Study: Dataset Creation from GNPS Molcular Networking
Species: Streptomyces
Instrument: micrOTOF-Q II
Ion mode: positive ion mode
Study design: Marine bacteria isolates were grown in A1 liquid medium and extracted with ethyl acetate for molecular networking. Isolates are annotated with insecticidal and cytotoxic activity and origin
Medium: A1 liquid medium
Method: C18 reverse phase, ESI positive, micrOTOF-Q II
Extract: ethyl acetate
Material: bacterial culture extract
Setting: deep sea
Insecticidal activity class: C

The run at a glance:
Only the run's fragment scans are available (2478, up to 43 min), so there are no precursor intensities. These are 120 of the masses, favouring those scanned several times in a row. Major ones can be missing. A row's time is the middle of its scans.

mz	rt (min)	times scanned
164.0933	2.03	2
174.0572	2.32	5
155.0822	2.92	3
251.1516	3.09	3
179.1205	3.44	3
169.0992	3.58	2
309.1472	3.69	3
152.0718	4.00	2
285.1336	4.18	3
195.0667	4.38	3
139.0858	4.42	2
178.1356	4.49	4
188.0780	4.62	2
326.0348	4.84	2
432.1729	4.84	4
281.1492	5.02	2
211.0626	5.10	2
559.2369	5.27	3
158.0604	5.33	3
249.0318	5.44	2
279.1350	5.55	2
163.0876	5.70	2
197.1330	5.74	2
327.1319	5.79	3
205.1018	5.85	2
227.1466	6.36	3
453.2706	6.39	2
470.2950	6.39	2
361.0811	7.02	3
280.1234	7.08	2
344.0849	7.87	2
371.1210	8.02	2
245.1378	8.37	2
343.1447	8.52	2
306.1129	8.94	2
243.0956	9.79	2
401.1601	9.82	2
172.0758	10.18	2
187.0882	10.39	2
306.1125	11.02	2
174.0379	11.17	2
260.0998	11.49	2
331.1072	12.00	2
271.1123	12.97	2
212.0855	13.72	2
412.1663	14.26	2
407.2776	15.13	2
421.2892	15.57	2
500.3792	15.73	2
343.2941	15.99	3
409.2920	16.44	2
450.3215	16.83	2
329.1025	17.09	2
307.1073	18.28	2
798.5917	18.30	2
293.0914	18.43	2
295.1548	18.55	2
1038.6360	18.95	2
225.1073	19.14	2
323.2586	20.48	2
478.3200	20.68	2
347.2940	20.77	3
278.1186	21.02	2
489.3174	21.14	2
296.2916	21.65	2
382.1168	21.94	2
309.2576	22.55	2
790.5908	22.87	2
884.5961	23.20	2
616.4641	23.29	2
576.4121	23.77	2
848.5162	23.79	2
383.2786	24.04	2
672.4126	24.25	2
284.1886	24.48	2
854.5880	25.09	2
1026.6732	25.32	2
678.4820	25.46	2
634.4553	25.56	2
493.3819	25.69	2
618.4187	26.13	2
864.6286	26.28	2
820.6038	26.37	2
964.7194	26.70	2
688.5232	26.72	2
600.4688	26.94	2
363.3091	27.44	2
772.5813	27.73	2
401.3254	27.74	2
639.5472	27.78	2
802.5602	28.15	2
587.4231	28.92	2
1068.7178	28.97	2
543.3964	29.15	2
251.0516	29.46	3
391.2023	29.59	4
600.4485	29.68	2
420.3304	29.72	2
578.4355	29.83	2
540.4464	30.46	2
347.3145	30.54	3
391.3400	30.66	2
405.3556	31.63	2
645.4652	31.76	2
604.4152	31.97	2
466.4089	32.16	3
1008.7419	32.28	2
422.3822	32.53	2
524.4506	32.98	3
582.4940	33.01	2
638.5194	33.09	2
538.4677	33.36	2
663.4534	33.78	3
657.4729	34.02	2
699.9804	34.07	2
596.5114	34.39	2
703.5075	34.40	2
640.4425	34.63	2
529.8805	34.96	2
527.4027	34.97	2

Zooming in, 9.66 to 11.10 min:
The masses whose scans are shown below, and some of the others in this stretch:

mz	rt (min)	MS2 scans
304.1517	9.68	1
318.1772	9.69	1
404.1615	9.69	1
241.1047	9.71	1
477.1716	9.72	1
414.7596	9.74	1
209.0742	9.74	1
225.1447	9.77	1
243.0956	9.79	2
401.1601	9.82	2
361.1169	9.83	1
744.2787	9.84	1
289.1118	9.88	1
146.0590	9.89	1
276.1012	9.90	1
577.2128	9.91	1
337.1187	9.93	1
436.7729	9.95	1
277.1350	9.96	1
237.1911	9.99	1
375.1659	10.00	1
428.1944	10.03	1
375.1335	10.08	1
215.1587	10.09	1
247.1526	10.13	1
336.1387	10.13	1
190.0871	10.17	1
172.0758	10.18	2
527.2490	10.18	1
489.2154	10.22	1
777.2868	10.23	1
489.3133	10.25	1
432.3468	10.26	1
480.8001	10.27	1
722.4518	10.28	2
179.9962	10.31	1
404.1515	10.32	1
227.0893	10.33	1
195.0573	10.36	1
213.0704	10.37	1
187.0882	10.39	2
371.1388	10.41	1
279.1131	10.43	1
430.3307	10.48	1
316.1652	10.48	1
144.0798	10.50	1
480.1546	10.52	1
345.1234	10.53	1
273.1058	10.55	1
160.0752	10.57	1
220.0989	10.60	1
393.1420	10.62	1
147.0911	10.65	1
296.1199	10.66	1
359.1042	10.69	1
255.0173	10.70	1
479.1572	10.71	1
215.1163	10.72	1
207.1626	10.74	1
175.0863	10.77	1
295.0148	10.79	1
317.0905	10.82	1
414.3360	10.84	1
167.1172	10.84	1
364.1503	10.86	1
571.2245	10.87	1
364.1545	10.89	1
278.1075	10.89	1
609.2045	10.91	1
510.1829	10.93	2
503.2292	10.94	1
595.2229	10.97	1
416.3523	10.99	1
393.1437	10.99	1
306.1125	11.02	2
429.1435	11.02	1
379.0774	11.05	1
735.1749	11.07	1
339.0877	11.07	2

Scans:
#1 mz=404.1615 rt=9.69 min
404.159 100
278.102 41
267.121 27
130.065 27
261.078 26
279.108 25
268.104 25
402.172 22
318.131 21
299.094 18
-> Fragments with one fitting formula: 130.065 C9H8N+. Formula: undetermined. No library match.

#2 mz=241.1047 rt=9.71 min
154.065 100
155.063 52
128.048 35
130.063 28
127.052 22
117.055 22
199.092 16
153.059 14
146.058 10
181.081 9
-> Fragments with one fitting formula: 128.048 C9H6N+, 117.055 C5H9O3+. Formula: undetermined. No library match.

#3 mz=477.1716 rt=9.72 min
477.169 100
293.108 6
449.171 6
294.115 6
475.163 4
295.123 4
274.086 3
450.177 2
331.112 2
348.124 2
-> Precursor loses C6H10O4 to 331.112. Formula: undetermined. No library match.

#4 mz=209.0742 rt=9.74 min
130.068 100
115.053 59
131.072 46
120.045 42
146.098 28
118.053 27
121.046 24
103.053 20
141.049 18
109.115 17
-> Formula candidates: C10H13N2OS+ 0.54. Top candidate: [M+H]+ of C10H12N2OS. Assuming C10H13N2OS+: assigned ions: 120.045 C7H6NO+, 115.053 C9H7+, 103.053 C8H7+. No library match.

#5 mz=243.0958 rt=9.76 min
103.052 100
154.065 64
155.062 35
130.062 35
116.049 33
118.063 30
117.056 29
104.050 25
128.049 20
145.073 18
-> Fragments with one fitting formula: 128.049 C9H6N+, 116.049 C8H6N+, 104.050 C7H6N+. Formula: undetermined. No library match.

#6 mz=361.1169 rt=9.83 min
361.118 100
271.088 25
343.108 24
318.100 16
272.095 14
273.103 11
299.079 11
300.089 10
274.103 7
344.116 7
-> Likely formula C21H16N2O4 ([M+H]+, ion C21H17N2O4+). Estimated probability 0.81.
Ranked candidates for C21H16N2O4 [M+H]+:
COc1cc(-c2ccc3c(c2)Nc2ccccc2NC3=O)ccc1C(=O)O, p=0.38
COc1ccc(C=Cc2cn(-c3ccc(C(=O)O)c(O)c3)cc2C#N)cc1, p=0.06
not listed, p=0.56
Peak formulas, by exact mass:
272.095: C18H12N2O+•
299.079: C19H11N2O2+ (loss of C2H6O2)
300.089: C19H12N2O2+•
318.100: C19H14N2O3+•
343.108: C21H15N2O3+ (loss of H2O)
344.116: C21H16N2O3+•
361.118: C21H17N2O4+ precursor

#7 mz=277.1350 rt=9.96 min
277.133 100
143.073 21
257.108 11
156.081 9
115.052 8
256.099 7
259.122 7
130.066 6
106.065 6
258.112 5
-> Precursor loses H2O to 259.122. Fragments with one fitting formula: 130.066 C9H8N+, 106.065 C7H8N+. Formula: undetermined. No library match.

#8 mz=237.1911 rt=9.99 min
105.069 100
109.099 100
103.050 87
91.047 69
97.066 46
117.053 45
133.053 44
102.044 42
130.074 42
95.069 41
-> Formula: undetermined. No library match.

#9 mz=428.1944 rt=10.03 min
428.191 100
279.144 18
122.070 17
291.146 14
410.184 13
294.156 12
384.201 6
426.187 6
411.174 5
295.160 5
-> Precursor loses H2O to 410.184, CO2 to 384.201. Formula: undetermined. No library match.

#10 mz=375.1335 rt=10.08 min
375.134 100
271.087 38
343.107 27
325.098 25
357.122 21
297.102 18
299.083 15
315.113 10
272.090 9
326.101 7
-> Likely formula C22H18N2O4 ([M+H]+, ion C22H19N2O4+). Estimated probability 0.85.
Peak formulas, by exact mass:
271.087: C18H11N2O+
297.102: C20H13N2O+ (loss of C2H6O3)
315.113: C20H15N2O2+ (loss of C2H4O2)
325.098: C21H13N2O2+
343.107: C21H15N2O3+ (loss of CH4O)
357.122: C22H17N2O3+ (loss of H2O)
375.134: C22H19N2O4+ precursor

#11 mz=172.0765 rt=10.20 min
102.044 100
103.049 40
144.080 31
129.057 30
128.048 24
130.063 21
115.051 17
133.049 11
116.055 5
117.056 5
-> Ion formula probably C11H10NO+. This spectrum alone may not be enough to confirm it. Much of the strong signal is not assigned to this ion.

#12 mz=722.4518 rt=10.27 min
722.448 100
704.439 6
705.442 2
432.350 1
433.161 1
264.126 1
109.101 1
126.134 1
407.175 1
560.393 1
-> Precursor loses H2O to 704.439. Fragments with one fitting formula: 109.101 C8H13+. Formula candidates: C45H60N3O5+ 0.48; C36H68NO11S+ 0.12. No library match.

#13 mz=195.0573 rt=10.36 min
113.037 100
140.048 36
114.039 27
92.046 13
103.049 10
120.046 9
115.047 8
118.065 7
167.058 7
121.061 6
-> Fragments with one fitting formula: 118.065 C8H8N+. Formula: undetermined. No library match.

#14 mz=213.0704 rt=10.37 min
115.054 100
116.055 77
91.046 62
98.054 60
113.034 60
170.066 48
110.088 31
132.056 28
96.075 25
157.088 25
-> Formula: undetermined. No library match.

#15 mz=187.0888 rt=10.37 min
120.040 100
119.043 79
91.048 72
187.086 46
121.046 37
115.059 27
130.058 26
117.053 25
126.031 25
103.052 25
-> Formula: undetermined. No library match.

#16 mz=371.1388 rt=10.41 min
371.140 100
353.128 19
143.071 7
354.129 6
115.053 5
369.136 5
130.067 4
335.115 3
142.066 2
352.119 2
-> Ion formula probably C23H19N2O3+. Estimated probability 0.83.
Peak formulas, by exact mass:
115.053: C9H7+
142.066: C10H8N+
335.115: C23H15N2O+ (loss of 2 H2O)
352.119: C23H16N2O2+•
353.128: C23H17N2O2+ (loss of H2O)

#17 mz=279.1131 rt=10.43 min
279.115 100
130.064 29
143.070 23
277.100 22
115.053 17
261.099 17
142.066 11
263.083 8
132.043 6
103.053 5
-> Fragments with one fitting formula: 130.064 C9H8N+, 115.053 C9H7+. Formula: undetermined. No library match.

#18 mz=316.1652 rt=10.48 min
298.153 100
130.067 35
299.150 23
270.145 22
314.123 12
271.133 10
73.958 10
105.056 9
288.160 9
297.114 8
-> Ion formula probably C17H22N3O3+. Estimated probability 0.60.
Peak formulas, by exact mass:
298.153: C17H20N3O2+ (loss of H2O)

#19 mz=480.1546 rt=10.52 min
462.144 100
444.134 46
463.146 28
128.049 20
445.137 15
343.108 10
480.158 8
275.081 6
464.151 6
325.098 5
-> Precursor loses H2O to 462.144, 2 H2O to 444.134. Fragments with one fitting formula: 128.049 C9H6N+. Formula: undetermined. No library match.

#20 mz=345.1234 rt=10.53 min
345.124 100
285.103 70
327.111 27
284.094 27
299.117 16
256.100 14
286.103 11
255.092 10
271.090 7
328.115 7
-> Likely formula C21H16N2O3 ([M+H]+, ion C21H17N2O3+). Estimated probability 0.87.
Peak formulas, by exact mass:
255.092: C18H11N2+ (loss of C3H6O3)
284.094: C19H12N2O+•
285.103: C19H13N2O+ (loss of C2H4O2)
299.117: C20H15N2O+ (loss of CH2O2)
327.111: C21H15N2O2+ (loss of H2O)
345.124: C21H17N2O3+ precursor

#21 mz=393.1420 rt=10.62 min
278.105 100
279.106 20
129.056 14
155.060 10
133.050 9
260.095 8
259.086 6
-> Formula: undetermined. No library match.

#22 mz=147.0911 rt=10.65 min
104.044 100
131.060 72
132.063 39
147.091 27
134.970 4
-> Ion formula probably C9H11N2+. This spectrum alone may not be enough to confirm it. Much of the strong signal is not assigned to this ion.

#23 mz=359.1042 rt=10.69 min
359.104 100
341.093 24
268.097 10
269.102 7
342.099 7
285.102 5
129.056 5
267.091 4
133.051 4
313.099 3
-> Precursor loses H2O to 341.093, CH2O2 to 313.099, C2H2O3 to 285.102. Formula candidates: C18H16FN2O5+ 0.47; C18H19N2O4S+ 0.23. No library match.

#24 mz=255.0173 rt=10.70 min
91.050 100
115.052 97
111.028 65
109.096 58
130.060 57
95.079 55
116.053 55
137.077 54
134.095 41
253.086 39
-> Formula: undetermined. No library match.

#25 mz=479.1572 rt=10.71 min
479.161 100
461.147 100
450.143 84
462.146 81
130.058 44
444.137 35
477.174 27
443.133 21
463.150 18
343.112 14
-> Precursor loses H2O to 461.147, 2 H2O to 443.133. Formula: undetermined. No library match.

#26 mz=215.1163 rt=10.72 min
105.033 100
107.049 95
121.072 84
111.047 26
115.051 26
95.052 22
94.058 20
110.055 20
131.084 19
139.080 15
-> Formula: undetermined. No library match.

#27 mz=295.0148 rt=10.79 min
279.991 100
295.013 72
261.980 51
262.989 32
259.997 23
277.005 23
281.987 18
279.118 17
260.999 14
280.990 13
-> Precursor loses CH4O to 262.989. Formula: undetermined. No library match.

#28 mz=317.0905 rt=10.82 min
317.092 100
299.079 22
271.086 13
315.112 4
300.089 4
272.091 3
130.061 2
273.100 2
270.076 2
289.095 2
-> Precursor loses H2O to 299.079. Formula candidates: C19H13N2O3+ 0.68. Top candidate: [M+H]+ of C19H12N2O3. Assuming C19H13N2O3+: fragments: 299.079 C19H11N2O2+, 289.095 C18H13N2O2+, 273.100 C18H13N2O+, 271.086 C18H11N2O+. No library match.

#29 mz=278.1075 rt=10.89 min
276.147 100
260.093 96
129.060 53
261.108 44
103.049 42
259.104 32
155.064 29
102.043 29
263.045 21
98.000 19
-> Fragments with one fitting formula: 103.049 C3H7N2O2+. Formula: undetermined. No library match.

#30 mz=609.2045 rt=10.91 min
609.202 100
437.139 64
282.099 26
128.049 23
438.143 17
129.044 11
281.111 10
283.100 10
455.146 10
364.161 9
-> Ion formula probably C33H27F2N6O4+. Estimated probability 0.65.
Ranked candidates for C33H26F2N6O4 [M+H]+:
Cc1ccc(NC(=O)c2cc3ccccc3cn2)cc1-c1nc(NC(CO)CO)nc2c1ccc(=O)n2-c1c(F)cccc1F, p=0.20
not listed, p=0.80
Peak formulas, by exact mass:
129.044: C8H5N2+
609.202: C33H27F2N6O4+ precursor

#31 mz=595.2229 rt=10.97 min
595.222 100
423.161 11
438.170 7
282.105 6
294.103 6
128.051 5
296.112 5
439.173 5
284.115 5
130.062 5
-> Ion C32H33F2N2O7+; neutral C32H32F2N2O7, RDBE 17; structure open.
Peak formulas, by exact mass:
439.173: C25H27O7+
595.222: C32H33F2N2O7+ precursor

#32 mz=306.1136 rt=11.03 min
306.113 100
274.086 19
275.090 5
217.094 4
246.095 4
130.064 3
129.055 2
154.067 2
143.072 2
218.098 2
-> Ion formula probably C19H16NO3+. Estimated probability 0.51.
Peak formulas, by exact mass:
129.055: C6H9O3+
130.064: C9H8N+
143.072: C10H9N+•
274.086: C18H12NO2+ (loss of CH4O)
306.113: C19H16NO3+ precursor

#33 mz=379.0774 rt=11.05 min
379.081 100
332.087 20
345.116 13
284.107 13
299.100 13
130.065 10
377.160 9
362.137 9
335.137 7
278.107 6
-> Fragments with one fitting formula: 130.065 C9H8N+. Formula: undetermined. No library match.

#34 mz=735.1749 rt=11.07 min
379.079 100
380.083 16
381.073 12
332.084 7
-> Ion formula probably C32H40NaO14S2+. Estimated probability 0.64.

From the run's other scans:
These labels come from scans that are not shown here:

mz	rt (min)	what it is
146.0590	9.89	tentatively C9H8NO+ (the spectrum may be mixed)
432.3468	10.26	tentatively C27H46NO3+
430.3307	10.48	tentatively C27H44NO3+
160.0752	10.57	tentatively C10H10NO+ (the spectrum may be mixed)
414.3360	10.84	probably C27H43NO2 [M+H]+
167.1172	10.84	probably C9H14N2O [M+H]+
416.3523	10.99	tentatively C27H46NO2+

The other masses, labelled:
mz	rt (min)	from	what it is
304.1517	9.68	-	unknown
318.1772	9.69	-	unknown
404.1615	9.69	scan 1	unknown
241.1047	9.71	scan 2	unknown
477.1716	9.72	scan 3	unknown
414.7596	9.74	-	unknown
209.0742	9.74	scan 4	unknown
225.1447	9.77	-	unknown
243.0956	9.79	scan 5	unknown
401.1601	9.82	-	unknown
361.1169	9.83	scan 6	probably C21H16N2O4 [M+H]+
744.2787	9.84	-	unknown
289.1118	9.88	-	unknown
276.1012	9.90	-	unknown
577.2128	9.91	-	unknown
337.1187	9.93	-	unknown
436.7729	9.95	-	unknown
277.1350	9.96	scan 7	unknown
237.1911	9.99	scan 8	unknown
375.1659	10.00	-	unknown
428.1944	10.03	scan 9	unknown
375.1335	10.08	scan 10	probably C22H18N2O4 [M+H]+
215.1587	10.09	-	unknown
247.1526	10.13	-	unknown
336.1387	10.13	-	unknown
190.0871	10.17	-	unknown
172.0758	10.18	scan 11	tentatively C11H10NO+ (the spectrum may be mixed)
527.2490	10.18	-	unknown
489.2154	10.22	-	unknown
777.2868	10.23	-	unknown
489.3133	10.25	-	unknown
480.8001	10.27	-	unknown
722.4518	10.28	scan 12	unknown
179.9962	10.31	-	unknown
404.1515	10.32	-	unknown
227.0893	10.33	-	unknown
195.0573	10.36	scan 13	unknown
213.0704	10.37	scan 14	unknown
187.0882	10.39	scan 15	unknown
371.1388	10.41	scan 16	tentatively C23H19N2O3+
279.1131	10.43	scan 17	unknown
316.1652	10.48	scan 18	tentatively C17H22N3O3+
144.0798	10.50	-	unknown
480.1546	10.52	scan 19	unknown
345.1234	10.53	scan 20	probably C21H16N2O3 [M+H]+
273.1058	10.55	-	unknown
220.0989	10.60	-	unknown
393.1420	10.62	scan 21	unknown
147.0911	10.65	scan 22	tentatively C9H11N2+ (the spectrum may be mixed)
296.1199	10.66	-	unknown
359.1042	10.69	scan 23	unknown
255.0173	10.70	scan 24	unknown
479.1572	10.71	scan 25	unknown
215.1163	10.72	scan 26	unknown
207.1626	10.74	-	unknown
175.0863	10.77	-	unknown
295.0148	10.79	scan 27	unknown
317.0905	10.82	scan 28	unknown
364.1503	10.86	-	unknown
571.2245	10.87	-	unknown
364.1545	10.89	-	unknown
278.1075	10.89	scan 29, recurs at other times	unknown (perhaps background, or a peak's tail)
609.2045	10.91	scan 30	tentatively C33H27F2N6O4+
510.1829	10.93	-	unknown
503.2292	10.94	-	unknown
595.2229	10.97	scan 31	C32H33F2N2O7+
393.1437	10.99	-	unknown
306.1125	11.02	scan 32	tentatively C19H16NO3+
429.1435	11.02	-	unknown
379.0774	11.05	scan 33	unknown
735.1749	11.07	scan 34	tentatively C32H40NaO14S2+
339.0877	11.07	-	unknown